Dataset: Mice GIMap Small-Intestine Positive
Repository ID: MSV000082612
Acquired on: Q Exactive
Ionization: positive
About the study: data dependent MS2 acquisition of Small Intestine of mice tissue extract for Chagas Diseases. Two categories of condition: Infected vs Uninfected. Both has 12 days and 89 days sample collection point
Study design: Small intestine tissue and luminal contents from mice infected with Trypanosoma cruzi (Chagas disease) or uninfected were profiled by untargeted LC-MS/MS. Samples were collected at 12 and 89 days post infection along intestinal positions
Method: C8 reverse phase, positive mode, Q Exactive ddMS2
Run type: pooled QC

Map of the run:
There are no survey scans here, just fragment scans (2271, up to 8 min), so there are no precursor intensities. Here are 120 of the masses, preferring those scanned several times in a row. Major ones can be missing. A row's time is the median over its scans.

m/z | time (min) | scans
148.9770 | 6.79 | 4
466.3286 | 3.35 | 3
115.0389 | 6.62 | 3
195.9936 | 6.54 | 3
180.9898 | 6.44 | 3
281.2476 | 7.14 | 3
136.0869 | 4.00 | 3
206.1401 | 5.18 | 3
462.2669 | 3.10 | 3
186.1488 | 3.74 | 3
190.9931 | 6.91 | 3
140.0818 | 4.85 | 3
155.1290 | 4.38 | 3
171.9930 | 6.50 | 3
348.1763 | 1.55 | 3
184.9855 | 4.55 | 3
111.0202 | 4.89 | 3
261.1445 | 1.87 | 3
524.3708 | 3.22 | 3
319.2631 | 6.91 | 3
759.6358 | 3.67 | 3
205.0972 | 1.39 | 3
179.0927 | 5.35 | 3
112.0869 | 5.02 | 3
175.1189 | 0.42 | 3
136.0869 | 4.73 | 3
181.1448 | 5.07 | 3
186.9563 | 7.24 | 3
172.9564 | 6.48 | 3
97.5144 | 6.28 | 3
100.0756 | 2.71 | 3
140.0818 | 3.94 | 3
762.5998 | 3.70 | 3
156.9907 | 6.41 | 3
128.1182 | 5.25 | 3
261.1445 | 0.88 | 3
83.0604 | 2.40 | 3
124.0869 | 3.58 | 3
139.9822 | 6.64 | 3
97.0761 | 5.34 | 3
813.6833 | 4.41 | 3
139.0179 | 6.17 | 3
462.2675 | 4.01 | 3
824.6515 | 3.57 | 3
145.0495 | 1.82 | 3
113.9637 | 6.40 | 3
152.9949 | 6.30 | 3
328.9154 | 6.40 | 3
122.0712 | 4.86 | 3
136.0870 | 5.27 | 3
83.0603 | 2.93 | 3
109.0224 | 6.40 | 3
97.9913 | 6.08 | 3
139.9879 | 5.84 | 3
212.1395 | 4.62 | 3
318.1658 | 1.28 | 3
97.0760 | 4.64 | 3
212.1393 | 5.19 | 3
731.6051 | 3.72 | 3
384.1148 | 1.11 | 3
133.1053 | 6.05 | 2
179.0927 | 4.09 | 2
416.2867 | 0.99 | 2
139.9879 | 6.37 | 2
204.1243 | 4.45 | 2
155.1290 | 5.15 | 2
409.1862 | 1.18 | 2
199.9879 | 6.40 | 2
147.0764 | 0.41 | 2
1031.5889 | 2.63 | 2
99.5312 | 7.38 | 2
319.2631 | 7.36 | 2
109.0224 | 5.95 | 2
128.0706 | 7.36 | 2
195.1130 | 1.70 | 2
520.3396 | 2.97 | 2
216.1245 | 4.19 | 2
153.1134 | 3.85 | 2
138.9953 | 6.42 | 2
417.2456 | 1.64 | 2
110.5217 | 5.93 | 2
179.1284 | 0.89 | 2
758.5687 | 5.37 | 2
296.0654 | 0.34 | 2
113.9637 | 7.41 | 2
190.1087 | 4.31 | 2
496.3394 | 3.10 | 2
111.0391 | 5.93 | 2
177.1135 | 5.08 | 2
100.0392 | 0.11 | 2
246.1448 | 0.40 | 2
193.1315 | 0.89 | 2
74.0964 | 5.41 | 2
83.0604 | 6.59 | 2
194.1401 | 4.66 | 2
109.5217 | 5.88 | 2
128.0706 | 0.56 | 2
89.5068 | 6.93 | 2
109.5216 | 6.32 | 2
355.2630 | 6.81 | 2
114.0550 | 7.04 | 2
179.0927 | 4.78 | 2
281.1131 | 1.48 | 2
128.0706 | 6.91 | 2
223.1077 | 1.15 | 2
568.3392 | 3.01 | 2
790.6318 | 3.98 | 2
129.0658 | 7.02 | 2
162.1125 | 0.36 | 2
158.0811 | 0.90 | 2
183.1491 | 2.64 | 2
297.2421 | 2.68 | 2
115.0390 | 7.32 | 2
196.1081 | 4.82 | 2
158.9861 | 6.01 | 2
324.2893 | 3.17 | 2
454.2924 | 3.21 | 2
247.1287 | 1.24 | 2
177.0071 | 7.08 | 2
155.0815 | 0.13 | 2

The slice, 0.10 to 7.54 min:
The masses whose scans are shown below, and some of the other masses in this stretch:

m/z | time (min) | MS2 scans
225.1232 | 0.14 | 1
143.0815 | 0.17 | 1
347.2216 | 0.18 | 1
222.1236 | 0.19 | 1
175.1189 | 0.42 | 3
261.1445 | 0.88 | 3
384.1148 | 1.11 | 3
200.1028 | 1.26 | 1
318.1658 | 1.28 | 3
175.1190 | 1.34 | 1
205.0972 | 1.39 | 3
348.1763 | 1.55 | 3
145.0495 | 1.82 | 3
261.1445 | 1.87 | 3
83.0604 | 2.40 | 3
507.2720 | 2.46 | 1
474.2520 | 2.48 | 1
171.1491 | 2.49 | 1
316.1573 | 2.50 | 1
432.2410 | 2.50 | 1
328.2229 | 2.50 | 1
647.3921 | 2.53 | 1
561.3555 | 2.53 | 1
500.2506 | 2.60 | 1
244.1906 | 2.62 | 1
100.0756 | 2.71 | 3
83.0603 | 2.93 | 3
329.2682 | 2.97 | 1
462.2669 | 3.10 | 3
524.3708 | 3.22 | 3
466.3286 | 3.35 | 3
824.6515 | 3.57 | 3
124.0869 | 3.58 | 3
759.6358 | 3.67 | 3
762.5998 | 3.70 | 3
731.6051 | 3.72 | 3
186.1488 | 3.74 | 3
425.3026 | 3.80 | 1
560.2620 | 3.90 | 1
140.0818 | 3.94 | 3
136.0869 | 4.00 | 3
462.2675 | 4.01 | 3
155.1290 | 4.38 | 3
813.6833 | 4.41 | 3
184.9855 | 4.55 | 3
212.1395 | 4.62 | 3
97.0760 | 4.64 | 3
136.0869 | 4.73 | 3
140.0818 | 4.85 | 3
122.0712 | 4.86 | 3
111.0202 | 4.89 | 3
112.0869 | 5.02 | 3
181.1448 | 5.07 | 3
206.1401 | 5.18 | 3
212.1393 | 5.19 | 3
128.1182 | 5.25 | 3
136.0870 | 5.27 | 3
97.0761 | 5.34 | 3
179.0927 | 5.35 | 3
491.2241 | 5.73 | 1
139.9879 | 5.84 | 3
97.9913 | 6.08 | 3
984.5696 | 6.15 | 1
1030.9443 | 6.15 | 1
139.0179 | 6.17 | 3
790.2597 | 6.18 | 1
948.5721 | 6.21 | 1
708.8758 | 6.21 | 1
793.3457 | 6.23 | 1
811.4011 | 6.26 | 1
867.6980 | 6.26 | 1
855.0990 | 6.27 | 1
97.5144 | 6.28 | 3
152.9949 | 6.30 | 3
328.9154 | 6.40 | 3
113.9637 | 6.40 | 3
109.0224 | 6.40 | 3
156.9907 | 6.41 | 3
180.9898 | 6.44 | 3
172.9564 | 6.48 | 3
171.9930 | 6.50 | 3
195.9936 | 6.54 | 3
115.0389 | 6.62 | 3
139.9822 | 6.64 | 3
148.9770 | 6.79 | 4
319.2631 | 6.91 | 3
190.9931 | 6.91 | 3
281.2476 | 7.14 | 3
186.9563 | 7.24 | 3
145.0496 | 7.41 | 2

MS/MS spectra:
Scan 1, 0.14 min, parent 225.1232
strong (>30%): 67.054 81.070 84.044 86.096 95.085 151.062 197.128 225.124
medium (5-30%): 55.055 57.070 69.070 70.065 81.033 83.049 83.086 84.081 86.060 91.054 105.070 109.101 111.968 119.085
Composition C11H17N2O3+; not identified further. Confidence 0.96.
Peak assignments: 225.124: precursor; 197.128: C10H17N2O2+ loss of CO; 119.085: C9H11+; 109.101: C8H13+; 105.070: C8H9+; 95.085: C7H11+; 91.054: C7H7+; 86.096: C5H12N+; 86.060: C4H8NO+; 84.081: C5H10N+; 84.044: C4H6NO+; 83.086: C6H11+; 83.049: C5H7O+; 81.070: C6H9+; 81.033: C5H5O+; 70.065: C4H8N+; 69.070: C5H9+; 67.054: C5H7+; 57.070: C4H9+; 55.055: C4H7+

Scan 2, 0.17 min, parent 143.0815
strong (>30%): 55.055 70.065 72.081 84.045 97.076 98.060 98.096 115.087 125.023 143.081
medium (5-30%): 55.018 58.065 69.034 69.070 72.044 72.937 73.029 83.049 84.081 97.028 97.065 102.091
Composition C6H11N2O2+; not identified further. Confidence 0.99.
Peak assignments: 143.081: precursor; 115.087: C5H11N2O+ loss of CO; 98.060: C5H8NO+ loss of CH3NO; 97.076: C5H9N2+ loss of CH2O2; 97.028: C5H5O2+ loss of CH6N2; 84.081: C5H10N+ loss of CHNO2; 84.045: C4H6NO+ loss of C2H5NO; 83.049: C5H7O+ loss of CH4N2O; 73.029: C3H5O2+ loss of C3H6N2; 72.081: C4H10N+ loss of C2HNO2; 72.044: C3H6NO+ loss of C3H5NO; 70.065: C4H8N+ loss of C2H3NO2; 69.070: C5H9+ loss of CH2N2O2; 69.034: C4H5O+ loss of C2H6N2O; 58.065: C3H8N+ loss of C3H3NO2; 55.055: C4H7+ loss of C2H4N2O2; 55.018: C3H3O+ loss of C3H8N2O

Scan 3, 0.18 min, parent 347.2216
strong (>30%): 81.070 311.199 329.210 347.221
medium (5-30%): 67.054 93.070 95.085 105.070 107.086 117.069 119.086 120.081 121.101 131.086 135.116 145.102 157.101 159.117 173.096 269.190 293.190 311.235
Level 3: related to the [M+H]+ ion of Alfaxalone, CC(=O)C1CCC2C3CCC4CC(O)CCC4(C)C3C(=O)CC12C, with +O -H2 (+13.9793 Da). 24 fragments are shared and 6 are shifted. Formula C21H30O4, [M+H]+. The formula is firmer than the structure.
Peak assignments: 347.221: precursor; 329.210: C21H29O3+ loss of H2O; 311.199: C21H27O2+ loss of 2 H2O; 293.190: C21H25O+ loss of 3 H2O; 269.190: C19H25O+ loss of C2H6O3; 173.096: C12H13O+; 159.117: C12H15+; 157.101: C12H13+; 145.102: C11H13+; 135.116: C10H15+; 131.086: C10H11+; 121.101: C9H13+; 119.086: C9H11+; 117.069: C9H9+; 107.086: C8H11+; 105.070: C8H9+; 95.085: C7H11+; 93.070: C7H9+; 81.070: C6H9+; 67.054: C5H7+

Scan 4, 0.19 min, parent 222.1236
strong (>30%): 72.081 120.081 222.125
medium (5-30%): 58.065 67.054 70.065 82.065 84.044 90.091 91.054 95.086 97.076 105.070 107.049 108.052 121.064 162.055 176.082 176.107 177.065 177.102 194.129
Candidate ion formulas, none certain: C11H16N3O2+ 0.74. Assuming C11H16N3O2+: fragments: 194.129 C10H16N3O+, 177.102 C10H13N2O+, 177.065 C9H9N2O2+, 176.082 C9H10N3O+, 162.055 C9H8NO2+, 121.064 C8H9O+, 120.081 C8H10N+, 107.049 C7H7O+, 105.070 C8H9+, 97.076 C5H9N2+, 95.086 C7H11+, 91.054 C7H7+, 90.091 C4H12NO+, 84.044 C4H6NO+, 82.065 C5H8N+, 72.081 C4H10N+, 70.065 C4H8N+, 67.054 C5H7+, 58.065 C3H8N+. Precursor loses CO to 194.129, CH3NO to 177.102, C2H7N to 177.065, C2H6O to 176.082.

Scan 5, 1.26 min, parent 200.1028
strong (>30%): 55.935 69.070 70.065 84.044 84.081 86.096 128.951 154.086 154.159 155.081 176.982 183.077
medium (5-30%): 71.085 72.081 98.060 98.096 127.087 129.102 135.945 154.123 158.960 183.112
Ion formula probably C8H14N3O3+. The call may need more than this one scan. Confidence 0.83.
Peak assignments: 183.077: C8H11N2O3+ loss of NH3; 155.081: C7H11N2O2+ loss of CH3NO; 129.102: C6H13N2O+ loss of C2HNO2; 127.087: C6H11N2O+ loss of C2H3NO2; 98.096: C6H12N+; 98.060: C5H8NO+; 86.096: C5H12N+; 84.081: C5H10N+; 84.044: C4H6NO+; 72.081: C4H10N+; 71.085: C5H11+; 70.065: C4H8N+; 69.070: C5H9+
Chance of each structure for C8H13N3O3 [M+H]+: 3-[(2S,5S)-5-methyl-3,6-dioxopiperazin-2-yl]propanamide, CC1NC(=O)C(CCC(N)=O)NC1=O, p=19%; something else, p=81%

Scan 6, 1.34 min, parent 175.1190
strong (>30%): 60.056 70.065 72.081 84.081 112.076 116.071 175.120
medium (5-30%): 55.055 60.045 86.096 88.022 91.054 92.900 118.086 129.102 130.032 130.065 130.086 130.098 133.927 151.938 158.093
Composition C6H15N4O2+; not identified further. Confidence 1.00. Class: Carboxylic acids and derivatives. Possibly formed in the source.
Peak assignments: 175.120: precursor; 158.093: C6H12N3O2+ loss of NH3; 130.098: C5H12N3O+ loss of CH3NO; 118.086: C5H12NO2+ loss of CH3N3; 116.071: C5H10NO2+ loss of CH5N3; 86.096: C5H12N+ loss of CH3N3O2; 84.081: C5H10N+ loss of CH5N3O2; 72.081: C4H10N+; 70.065: C4H8N+; 60.045: C2H6NO+; 55.055: C4H7+

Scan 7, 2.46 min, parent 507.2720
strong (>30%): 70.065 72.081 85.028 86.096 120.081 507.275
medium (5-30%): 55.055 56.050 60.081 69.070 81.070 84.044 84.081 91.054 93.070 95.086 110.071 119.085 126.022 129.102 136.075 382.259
C23H43N2O8S+; most likely C23H42N2O8S as [M+H]+. No structure assigned. This scan alone may not settle the call. Confidence 0.71.
Peak assignments: 507.275: precursor; 382.259: C21H36NO5+; 136.075: C8H10NO+; 129.102: C6H13N2O+; 126.022: C2H8NO3S+; 120.081: C8H10N+; 119.085: C9H11+; 95.086: C7H11+; 93.070: C7H9+; 91.054: C7H7+; 86.096: C5H12N+; 85.028: C4H5O2+; 84.081: C5H10N+; 84.044: C4H6NO+; 81.070: C6H9+; 72.081: C4H10N+; 70.065: C4H8N+; 69.070: C5H9+; 60.081: C3H10N+; 56.050: C3H6N+; 55.055: C4H7+

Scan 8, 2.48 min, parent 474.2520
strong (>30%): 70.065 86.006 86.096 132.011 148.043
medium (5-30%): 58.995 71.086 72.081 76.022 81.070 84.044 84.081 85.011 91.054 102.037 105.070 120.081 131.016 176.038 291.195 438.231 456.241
C23H40NO7S+; most likely C23H39NO7S as [M+H]+. No structure assigned. Confidence 0.72.
Peak assignments: 456.241: C23H38NO6S+ loss of H2O; 438.231: C23H36NO5S+ loss of 2 H2O; 291.195: C18H27O3+; 176.038: C6H10NO3S+; 148.043: C5H10NO2S+; 132.011: C4H6NO2S+; 131.016: C5H7O2S+; 120.081: C8H10N+; 105.070: C8H9+; 102.037: C4H8NS+; 91.054: C7H7+; 86.096: C5H12N+; 86.006: C3H4NS+; 85.011: C4H5S+; 84.081: C5H10N+; 84.044: C4H6NO+; 81.070: C6H9+; 76.022: C2H6NS+; 72.081: C4H10N+; 71.086: C5H11+; 70.065: C4H8N+; 58.995: C2H3S+

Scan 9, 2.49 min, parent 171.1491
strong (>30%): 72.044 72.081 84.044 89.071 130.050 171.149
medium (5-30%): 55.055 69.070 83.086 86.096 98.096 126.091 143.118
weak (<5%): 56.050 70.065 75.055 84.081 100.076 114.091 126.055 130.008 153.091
C9H19N2O+; most likely C9H18N2O as [M+H]+. No structure assigned. Confidence 0.77.
Peak assignments: 171.149: precursor; 143.118: C7H15N2O+ loss of C2H4; 126.091: C7H12NO+ loss of C2H7N; 100.076: C5H10NO+ loss of C4H9N; 98.096: C6H12N+ loss of C3H7NO; 89.071: C3H9N2O+ loss of C6H10; 86.096: C5H12N+ loss of C4H7NO; 84.044: C4H6NO+ loss of C5H13N; 83.086: C6H11+ loss of C3H8N2O; 72.081: C4H10N+ loss of C5H9NO; 72.044: C3H6NO+ loss of C6H13N; 70.065: C4H8N+; 69.070: C5H9+; 55.055: C4H7+
Chance of each structure for C9H18N2O [M+H]+: 3-Cyclohexyl-1,1-dimethylurea, CN(C)C(=O)NC1CCCCC1, p=20%; something else, p=80%

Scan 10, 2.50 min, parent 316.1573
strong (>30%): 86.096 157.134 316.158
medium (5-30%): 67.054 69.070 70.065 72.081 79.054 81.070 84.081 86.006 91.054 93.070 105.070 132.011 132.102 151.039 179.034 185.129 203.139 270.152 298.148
Ion formula probably C15H26NO4S+. Confidence 0.69.
Peak assignments: 316.158: precursor; 298.148: C15H24NO3S+ loss of H2O; 270.152: C14H24NO2S+ loss of CH2O2; 151.039: C8H7O3+; 132.102: C6H14NO2+; 132.011: C4H6NO2S+; 105.070: C8H9+; 93.070: C7H9+; 91.054: C7H7+; 86.096: C5H12N+; 86.006: C3H4NS+; 84.081: C5H10N+; 81.070: C6H9+; 79.054: C6H7+; 72.081: C4H10N+; 70.065: C4H8N+; 69.070: C5H9+; 67.054: C5H7+

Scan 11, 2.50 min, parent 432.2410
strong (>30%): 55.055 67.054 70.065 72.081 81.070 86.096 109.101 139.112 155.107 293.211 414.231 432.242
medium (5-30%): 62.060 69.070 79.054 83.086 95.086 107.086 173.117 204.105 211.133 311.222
Ion formula probably C21H38NO6S+. Another ion of the same compound would help confirm this. Confidence 0.83.
Peak assignments: 432.242: precursor; 414.231: C21H36NO5S+ loss of H2O; 311.222: C18H31O4+; 293.211: C18H29O3+; 211.133: C12H19O3+; 204.105: C9H18NO2S+; 173.117: C9H17O3+; 155.107: C9H15O2+; 139.112: C9H15O+; 109.101: C8H13+; 107.086: C8H11+; 95.086: C7H11+; 86.096: C5H12N+; 83.086: C6H11+; 81.070: C6H9+; 79.054: C6H7+; 72.081: C4H10N+; 70.065: C4H8N+; 69.070: C5H9+; 67.054: C5H7+; 62.060: C2H8NO+; 55.055: C4H7+

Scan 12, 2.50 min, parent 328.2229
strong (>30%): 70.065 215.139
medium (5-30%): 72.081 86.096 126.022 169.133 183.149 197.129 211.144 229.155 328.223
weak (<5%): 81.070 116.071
C16H30N3O4+; most likely C16H29N3O4 as [M+H]+. No structure assigned. Confidence 0.97.
Peak assignments: 328.223: precursor; 229.155: C11H21N2O3+ loss of C5H9NO; 215.139: C10H19N2O3+; 211.144: C11H19N2O2+; 197.129: C10H17N2O2+; 183.149: C10H19N2O+; 169.133: C9H17N2O+; 116.071: C5H10NO2+; 86.096: C5H12N+; 81.070: C6H9+; 72.081: C4H10N+; 70.065: C4H8N+
Chance of each structure for C16H29N3O4 [M+H]+: Ile-Pro-Val, CCC(C)C(N)C(=O)N1CCCC1C(=O)NC(C(=O)O)C(C)C, p=28%; Leu-Pro-Val, CC(C)CC(N)C(=O)N1CCCC1C(=O)NC(C(=O)O)C(C)C, p=10%; CCC(C)C(NC(=O)C1CCCN1C(=O)C(N)C(C)C)C(=O)O, p=3%; something else, p=59%

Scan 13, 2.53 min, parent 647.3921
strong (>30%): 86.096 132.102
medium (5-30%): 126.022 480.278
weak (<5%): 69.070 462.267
Small ions: 132.102 C6H14NO2+, 86.096 C5H12N+. Often a marker: 86.096 (leucine or isoleucine immonium); isomers are possible.

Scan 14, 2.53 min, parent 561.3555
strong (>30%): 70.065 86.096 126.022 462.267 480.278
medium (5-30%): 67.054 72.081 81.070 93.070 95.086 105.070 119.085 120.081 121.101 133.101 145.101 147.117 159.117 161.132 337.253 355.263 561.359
Ion formula probably C28H53N2O7S+. Confidence 0.60.
Peak assignments: 561.359: precursor; 480.278: C26H42NO5S+; 462.267: C26H40NO4S+; 337.253: C16H37N2O3S+; 161.132: C12H17+; 159.117: C12H15+; 147.117: C11H15+; 145.101: C11H13+; 133.101: C10H13+; 126.022: C2H8NO3S+; 121.101: C9H13+; 120.081: C8H10N+; 119.085: C9H11+; 105.070: C8H9+; 95.086: C7H11+; 93.070: C7H9+; 86.096: C5H12N+; 81.070: C6H9+; 72.081: C4H10N+; 70.065: C4H8N+; 67.054: C5H7+

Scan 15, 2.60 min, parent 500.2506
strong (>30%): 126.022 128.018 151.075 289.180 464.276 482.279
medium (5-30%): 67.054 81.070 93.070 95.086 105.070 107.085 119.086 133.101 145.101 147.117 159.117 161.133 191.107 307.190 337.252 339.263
C24H38NO10+; most likely C24H34O10 as [M+NH4]+. No structure assigned. This scan alone may not settle the call. Confidence 0.86.
Peak assignments: 307.190: C18H27O4+; 289.180: C18H25O3+; 191.107: C12H15O2+; 161.133: C12H17+; 159.117: C12H15+; 151.075: C9H11O2+; 147.117: C11H15+; 145.101: C11H13+; 133.101: C10H13+; 119.086: C9H11+; 107.085: C8H11+; 105.070: C8H9+; 95.086: C7H11+; 93.070: C7H9+; 81.070: C6H9+; 67.054: C5H7+

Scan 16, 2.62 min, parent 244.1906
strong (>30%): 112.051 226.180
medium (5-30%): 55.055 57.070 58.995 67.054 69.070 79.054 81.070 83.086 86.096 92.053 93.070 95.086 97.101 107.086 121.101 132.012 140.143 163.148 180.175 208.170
C13H26NO3+; most likely C13H25NO3 as [M+H]+. No structure assigned. Confidence 0.78.
Peak assignments: 226.180: C13H24NO2+ loss of H2O; 208.170: C13H22NO+ loss of 2 H2O; 180.175: C12H22N+ loss of CH2O2 + H2O; 163.148: C12H19+; 140.143: C9H18N+; 121.101: C9H13+; 107.086: C8H11+; 97.101: C7H13+; 95.086: C7H11+; 93.070: C7H9+; 86.096: C5H12N+; 83.086: C6H11+; 81.070: C6H9+; 79.054: C6H7+; 69.070: C5H9+; 67.054: C5H7+; 57.070: C4H9+; 55.055: C4H7+

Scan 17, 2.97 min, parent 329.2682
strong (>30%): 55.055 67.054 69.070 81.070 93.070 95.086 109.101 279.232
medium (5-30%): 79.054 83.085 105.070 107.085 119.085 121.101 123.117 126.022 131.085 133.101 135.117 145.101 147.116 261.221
Small ions: 123.117 C9H15+, 121.101 C9H13+, 119.085 C9H11+, 109.101 C8H13+, 107.085 C8H11+, 105.070 C8H9+, 95.086 C7H11+, 93.070 C7H9+, 83.085 C6H11+, 81.070 C6H9+, 79.054 C6H7+, 69.070 C5H9+, 67.054 C5H7+, 55.055 C4H7+.

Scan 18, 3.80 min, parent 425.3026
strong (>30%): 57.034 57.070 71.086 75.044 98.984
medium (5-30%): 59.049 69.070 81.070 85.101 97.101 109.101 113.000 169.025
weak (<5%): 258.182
Tentatively the lipid LPA O-18:0 (C21H45O6P, [M+H]+). Confidence 0.52.
Peak assignments: 169.025: C4H10O5P+; 113.000: CH6O4P+; 109.101: C8H13+; 98.984: H4O4P+; 97.101: C7H13+; 85.101: C6H13+; 81.070: C6H9+; 75.044: C3H7O2+; 71.086: C5H11+; 69.070: C5H9+; 59.049: C3H7O+; 57.070: C4H9+; 57.034: C3H5O+

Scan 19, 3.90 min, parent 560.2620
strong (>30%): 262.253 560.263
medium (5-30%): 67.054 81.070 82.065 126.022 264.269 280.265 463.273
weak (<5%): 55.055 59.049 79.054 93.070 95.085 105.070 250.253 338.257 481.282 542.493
Candidate ion formulas, none certain: C31H39NNaO7+ 0.18. Small ions: 82.065 C5H8N+, 81.070 C6H9+, 67.054 C5H7+.

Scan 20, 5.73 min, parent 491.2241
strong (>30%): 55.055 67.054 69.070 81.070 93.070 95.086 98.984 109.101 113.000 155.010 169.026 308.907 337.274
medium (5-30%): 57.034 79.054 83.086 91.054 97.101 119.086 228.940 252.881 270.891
Small ions: 119.086 C9H11+, 109.101 C8H13+, 97.101 C7H13+, 95.086 C7H11+, 93.070 C7H9+, 91.054 C7H7+, 83.086 C6H11+, 81.070 C6H9+, 79.054 C6H7+, 69.070 C5H9+, 67.054 C5H7+, 57.034 C3H5O+, 55.055 C4H7+.

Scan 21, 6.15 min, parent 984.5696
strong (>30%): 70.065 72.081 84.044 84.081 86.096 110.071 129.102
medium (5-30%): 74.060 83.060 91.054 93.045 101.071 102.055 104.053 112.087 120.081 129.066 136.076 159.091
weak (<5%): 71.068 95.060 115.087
Small ions: 159.091 C10H11N2+, 136.076 C8H10NO+, 129.102 C6H13N2O+, 129.066 C5H9N2O2+, 120.081 C8H10N+, 112.087 C5H10N3+, 110.071 C5H8N3+, 102.055 C4H8NO2+, 101.071 C4H9N2O+, 93.045 C5H5N2+, 91.054 C7H7+, 86.096 C5H12N+, 84.081 C5H10N+, 84.044 C4H6NO+, 83.060 C4H7N2+, 74.060 C3H8NO+, 72.081 C4H10N+, 70.065 C4H8N+. Often a marker: 136.076 (tyrosine immonium), 120.081 (phenylalanine immonium), 110.071 (histidine immonium); isomers are possible.

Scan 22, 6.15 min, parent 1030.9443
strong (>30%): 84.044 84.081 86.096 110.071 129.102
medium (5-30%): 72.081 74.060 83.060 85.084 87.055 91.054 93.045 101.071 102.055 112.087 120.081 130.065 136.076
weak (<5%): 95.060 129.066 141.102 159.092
Small ions: 136.076 C8H10NO+, 130.065 C9H8N+, 129.102 C6H13N2O+, 120.081 C8H10N+, 112.087 C5H10N3+, 110.071 C5H8N3+, 102.055 C4H8NO2+, 101.071 C4H9N2O+, 93.045 C5H5N2+, 91.054 C7H7+, 87.055 C3H7N2O+, 86.096 C5H12N+, 84.081 C5H10N+, 84.044 C4H6NO+, 83.060 C4H7N2+, 74.060 C3H8NO+, 72.081 C4H10N+. Often a marker: 136.076 (tyrosine immonium), 120.081 (phenylalanine immonium), 110.071 (histidine immonium); isomers are possible.

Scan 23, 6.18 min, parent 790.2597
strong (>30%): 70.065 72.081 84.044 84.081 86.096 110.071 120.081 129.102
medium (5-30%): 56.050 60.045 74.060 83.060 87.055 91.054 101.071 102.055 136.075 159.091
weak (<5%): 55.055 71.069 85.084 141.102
Small ions: 159.091 C10H11N2+, 136.075 C8H10NO+, 129.102 C6H13N2O+, 120.081 C8H10N+, 110.071 C5H8N3+, 102.055 C4H8NO2+, 101.071 C4H9N2O+, 91.054 C7H7+, 87.055 C3H7N2O+, 86.096 C5H12N+, 84.081 C5H10N+, 84.044 C4H6NO+, 83.060 C4H7N2+, 74.060 C3H8NO+, 72.081 C4H10N+, 70.065 C4H8N+, 60.045 C2H6NO+, 56.050 C3H6N+. Often a marker: 136.075 (tyrosine immonium), 120.081 (phenylalanine immonium), 110.071 (histidine immonium); isomers are possible.

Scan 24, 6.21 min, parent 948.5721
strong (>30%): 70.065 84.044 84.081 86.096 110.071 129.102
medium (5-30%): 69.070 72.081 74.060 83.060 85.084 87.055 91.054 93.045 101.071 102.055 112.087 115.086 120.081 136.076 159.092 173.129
Small ions: 173.129 C8H17N2O2+, 159.092 C10H11N2+, 136.076 C8H10NO+, 129.102 C6H13N2O+, 120.081 C8H10N+, 115.086 C5H11N2O+, 112.087 C5H10N3+, 110.071 C5H8N3+, 102.055 C4H8NO2+, 101.071 C4H9N2O+, 93.045 C5H5N2+, 91.054 C7H7+, 87.055 C3H7N2O+, 86.096 C5H12N+, 84.081 C5H10N+, 84.044 C4H6NO+, 83.060 C4H7N2+, 74.060 C3H8NO+, 72.081 C4H10N+, 70.065 C4H8N+, 69.070 C5H9+. Often a marker: 120.081 (phenylalanine immonium), 110.071 (histidine immonium), 86.096 (leucine or isoleucine immonium); isomers are possible.

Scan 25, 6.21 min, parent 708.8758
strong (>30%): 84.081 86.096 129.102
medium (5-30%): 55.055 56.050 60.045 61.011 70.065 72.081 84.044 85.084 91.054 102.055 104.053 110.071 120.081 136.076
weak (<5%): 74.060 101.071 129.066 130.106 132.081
Small ions: 136.076 C8H10NO+, 129.102 C6H13N2O+, 120.081 C8H10N+, 110.071 C5H8N3+, 102.055 C4H8NO2+, 91.054 C7H7+, 86.096 C5H12N+, 84.081 C5H10N+, 84.044 C4H6NO+, 72.081 C4H10N+, 70.065 C4H8N+, 60.045 C2H6NO+, 56.050 C3H6N+, 55.055 C4H7+. Often a marker: 120.081 (phenylalanine immonium), 110.071 (histidine immonium), 86.096 (leucine or isoleucine immonium); isomers are possible.

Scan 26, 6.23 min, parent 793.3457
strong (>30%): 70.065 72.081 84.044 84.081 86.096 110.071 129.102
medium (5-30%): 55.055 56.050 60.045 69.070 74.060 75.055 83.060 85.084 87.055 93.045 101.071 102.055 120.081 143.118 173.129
Small ions: 173.129 C8H17N2O2+, 143.118 C7H15N2O+, 129.102 C6H13N2O+, 120.081 C8H10N+, 110.071 C5H8N3+, 102.055 C4H8NO2+, 101.071 C4H9N2O+, 93.045 C5H5N2+, 87.055 C3H7N2O+, 86.096 C5H12N+, 84.081 C5H10N+, 84.044 C4H6NO+, 83.060 C4H7N2+, 75.055 C2H7N2O+, 74.060 C3H8NO+, 72.081 C4H10N+, 70.065 C4H8N+, 69.070 C5H9+, 60.045 C2H6NO+, 56.050 C3H6N+, 55.055 C4H7+. Often a marker: 110.071 (histidine immonium), 86.096 (leucine or isoleucine immonium), 84.081 (lysine or pipecolate immonium); isomers are possible.

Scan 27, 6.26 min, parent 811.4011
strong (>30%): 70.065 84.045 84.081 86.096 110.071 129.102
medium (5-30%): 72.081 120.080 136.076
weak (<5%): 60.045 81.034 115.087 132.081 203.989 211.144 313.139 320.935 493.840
Small ions: 136.076 C8H10NO+, 129.102 C6H13N2O+, 120.080 C8H10N+, 110.071 C5H8N3+, 86.096 C5H12N+, 84.081 C5H10N+, 84.045 C4H6NO+, 72.081 C4H10N+, 70.065 C4H8N+. Often a marker: 120.080 (phenylalanine immonium), 110.071 (histidine immonium), 86.096 (leucine or isoleucine immonium); isomers are possible.

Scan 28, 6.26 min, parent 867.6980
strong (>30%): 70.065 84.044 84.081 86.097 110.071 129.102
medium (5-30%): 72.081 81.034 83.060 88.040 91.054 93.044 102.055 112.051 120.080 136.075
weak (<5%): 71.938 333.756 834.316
Small ions: 136.075 C8H10NO+, 129.102 C6H13N2O+, 120.080 C8H10N+, 110.071 C5H8N3+, 102.055 C4H8NO2+, 93.044 C5H5N2+, 91.054 C7H7+, 88.040 C3H6NO2+, 86.097 C5H12N+, 84.081 C5H10N+, 84.044 C4H6NO+, 83.060 C4H7N2+, 81.034 C5H5O+, 72.081 C4H10N+, 70.065 C4H8N+. Often a marker: 120.080 (phenylalanine immonium), 110.071 (histidine immonium), 86.097 (leucine or isoleucine immonium); isomers are possible.

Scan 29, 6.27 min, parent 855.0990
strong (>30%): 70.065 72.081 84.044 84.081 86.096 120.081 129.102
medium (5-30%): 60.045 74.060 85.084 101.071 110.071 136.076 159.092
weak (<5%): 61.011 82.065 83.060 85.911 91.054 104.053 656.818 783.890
Small ions: 159.092 C10H11N2+, 136.076 C8H10NO+, 129.102 C6H13N2O+, 120.081 C8H10N+, 110.071 C5H8N3+, 101.071 C4H9N2O+, 86.096 C5H12N+, 84.081 C5H10N+, 84.044 C4H6NO+, 74.060 C3H8NO+, 72.081 C4H10N+, 70.065 C4H8N+, 60.045 C2H6NO+. Often a marker: 136.076 (tyrosine immonium), 120.081 (phenylalanine immonium), 110.071 (histidine immonium); isomers are possible.

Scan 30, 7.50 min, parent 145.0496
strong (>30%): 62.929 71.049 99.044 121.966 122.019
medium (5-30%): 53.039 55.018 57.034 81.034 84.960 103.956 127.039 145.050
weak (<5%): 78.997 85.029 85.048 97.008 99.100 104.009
Composition C6H9O4+; not identified further. Some main peaks are unassigned, so the spectrum may be mixed.

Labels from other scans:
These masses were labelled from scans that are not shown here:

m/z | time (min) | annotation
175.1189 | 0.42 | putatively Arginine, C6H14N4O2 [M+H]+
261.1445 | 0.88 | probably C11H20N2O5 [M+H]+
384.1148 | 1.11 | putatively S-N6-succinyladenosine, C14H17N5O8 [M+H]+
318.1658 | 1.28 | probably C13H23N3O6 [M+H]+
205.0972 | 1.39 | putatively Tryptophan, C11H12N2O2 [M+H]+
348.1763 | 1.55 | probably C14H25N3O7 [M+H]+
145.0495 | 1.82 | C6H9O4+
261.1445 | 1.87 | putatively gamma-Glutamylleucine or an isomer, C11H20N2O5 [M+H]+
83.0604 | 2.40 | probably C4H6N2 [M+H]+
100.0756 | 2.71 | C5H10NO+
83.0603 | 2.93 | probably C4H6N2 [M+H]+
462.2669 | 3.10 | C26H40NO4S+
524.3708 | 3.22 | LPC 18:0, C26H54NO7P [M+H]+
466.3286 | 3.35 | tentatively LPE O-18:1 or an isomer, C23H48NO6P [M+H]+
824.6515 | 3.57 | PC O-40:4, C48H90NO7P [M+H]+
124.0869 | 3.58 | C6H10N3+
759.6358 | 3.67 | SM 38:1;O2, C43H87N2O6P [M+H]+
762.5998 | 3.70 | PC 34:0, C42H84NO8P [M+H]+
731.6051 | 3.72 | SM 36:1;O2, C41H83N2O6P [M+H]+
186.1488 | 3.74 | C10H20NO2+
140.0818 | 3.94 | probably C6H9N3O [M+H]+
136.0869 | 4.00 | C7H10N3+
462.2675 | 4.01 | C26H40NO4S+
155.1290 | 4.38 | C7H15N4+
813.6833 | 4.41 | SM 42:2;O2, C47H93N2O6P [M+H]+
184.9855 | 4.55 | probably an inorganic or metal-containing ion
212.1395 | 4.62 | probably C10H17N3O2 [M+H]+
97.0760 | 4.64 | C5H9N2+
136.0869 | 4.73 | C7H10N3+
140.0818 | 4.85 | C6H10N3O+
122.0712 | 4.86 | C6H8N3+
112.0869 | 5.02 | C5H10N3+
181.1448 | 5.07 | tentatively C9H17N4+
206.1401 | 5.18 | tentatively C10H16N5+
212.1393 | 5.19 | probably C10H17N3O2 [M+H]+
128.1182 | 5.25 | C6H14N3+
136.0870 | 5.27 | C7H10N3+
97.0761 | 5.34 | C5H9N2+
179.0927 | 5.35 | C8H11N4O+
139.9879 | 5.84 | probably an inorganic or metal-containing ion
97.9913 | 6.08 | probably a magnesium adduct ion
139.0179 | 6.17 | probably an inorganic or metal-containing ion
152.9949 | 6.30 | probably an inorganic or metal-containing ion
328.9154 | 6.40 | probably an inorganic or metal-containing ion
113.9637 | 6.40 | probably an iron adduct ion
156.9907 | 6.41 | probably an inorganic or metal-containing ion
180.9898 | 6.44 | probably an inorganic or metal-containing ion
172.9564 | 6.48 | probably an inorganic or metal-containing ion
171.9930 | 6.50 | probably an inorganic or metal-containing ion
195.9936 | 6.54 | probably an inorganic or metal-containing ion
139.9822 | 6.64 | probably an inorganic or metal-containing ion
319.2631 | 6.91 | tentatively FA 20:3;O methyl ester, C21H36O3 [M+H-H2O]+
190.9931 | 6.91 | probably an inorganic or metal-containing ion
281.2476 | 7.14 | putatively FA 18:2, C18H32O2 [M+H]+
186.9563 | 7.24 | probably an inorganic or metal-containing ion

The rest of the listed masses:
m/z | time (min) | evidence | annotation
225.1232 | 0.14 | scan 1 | C11H17N2O3+
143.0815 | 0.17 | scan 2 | C6H11N2O2+
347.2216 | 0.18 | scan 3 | probably C21H30O4 [M+H]+
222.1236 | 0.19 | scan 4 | no label
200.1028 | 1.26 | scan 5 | tentatively C8H14N3O3+
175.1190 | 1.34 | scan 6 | C6H15N4O2+
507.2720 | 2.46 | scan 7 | probably C23H42N2O8S [M+H]+
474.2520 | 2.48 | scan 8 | probably C23H39NO7S [M+H]+
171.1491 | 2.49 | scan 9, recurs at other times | probably C9H18N2O [M+H]+ (perhaps background, or a peak's tail)
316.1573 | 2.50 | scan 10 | tentatively C15H26NO4S+
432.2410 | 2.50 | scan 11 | tentatively C21H38NO6S+
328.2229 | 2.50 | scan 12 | probably C16H29N3O4 [M+H]+
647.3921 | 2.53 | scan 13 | no label
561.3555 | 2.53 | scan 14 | tentatively C28H53N2O7S+
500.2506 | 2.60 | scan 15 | probably C24H34O10 [M+NH4]+
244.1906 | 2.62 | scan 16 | probably C13H25NO3 [M+H]+
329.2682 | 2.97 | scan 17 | no label
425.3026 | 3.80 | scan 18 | tentatively LPA O-18:0, C21H45O6P [M+H]+
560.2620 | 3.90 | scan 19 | no label
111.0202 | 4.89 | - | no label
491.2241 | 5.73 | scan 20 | no label
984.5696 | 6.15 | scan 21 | no label
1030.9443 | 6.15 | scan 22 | no label
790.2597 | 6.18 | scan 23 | no label
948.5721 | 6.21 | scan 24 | no label
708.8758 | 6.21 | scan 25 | no label
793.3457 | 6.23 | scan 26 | no label
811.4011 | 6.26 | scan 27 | no label
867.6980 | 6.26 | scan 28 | no label
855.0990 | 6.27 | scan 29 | no label
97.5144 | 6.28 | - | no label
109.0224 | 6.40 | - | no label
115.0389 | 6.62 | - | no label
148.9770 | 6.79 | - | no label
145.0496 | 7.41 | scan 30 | probably C6H9O4+ (the spectrum may be mixed)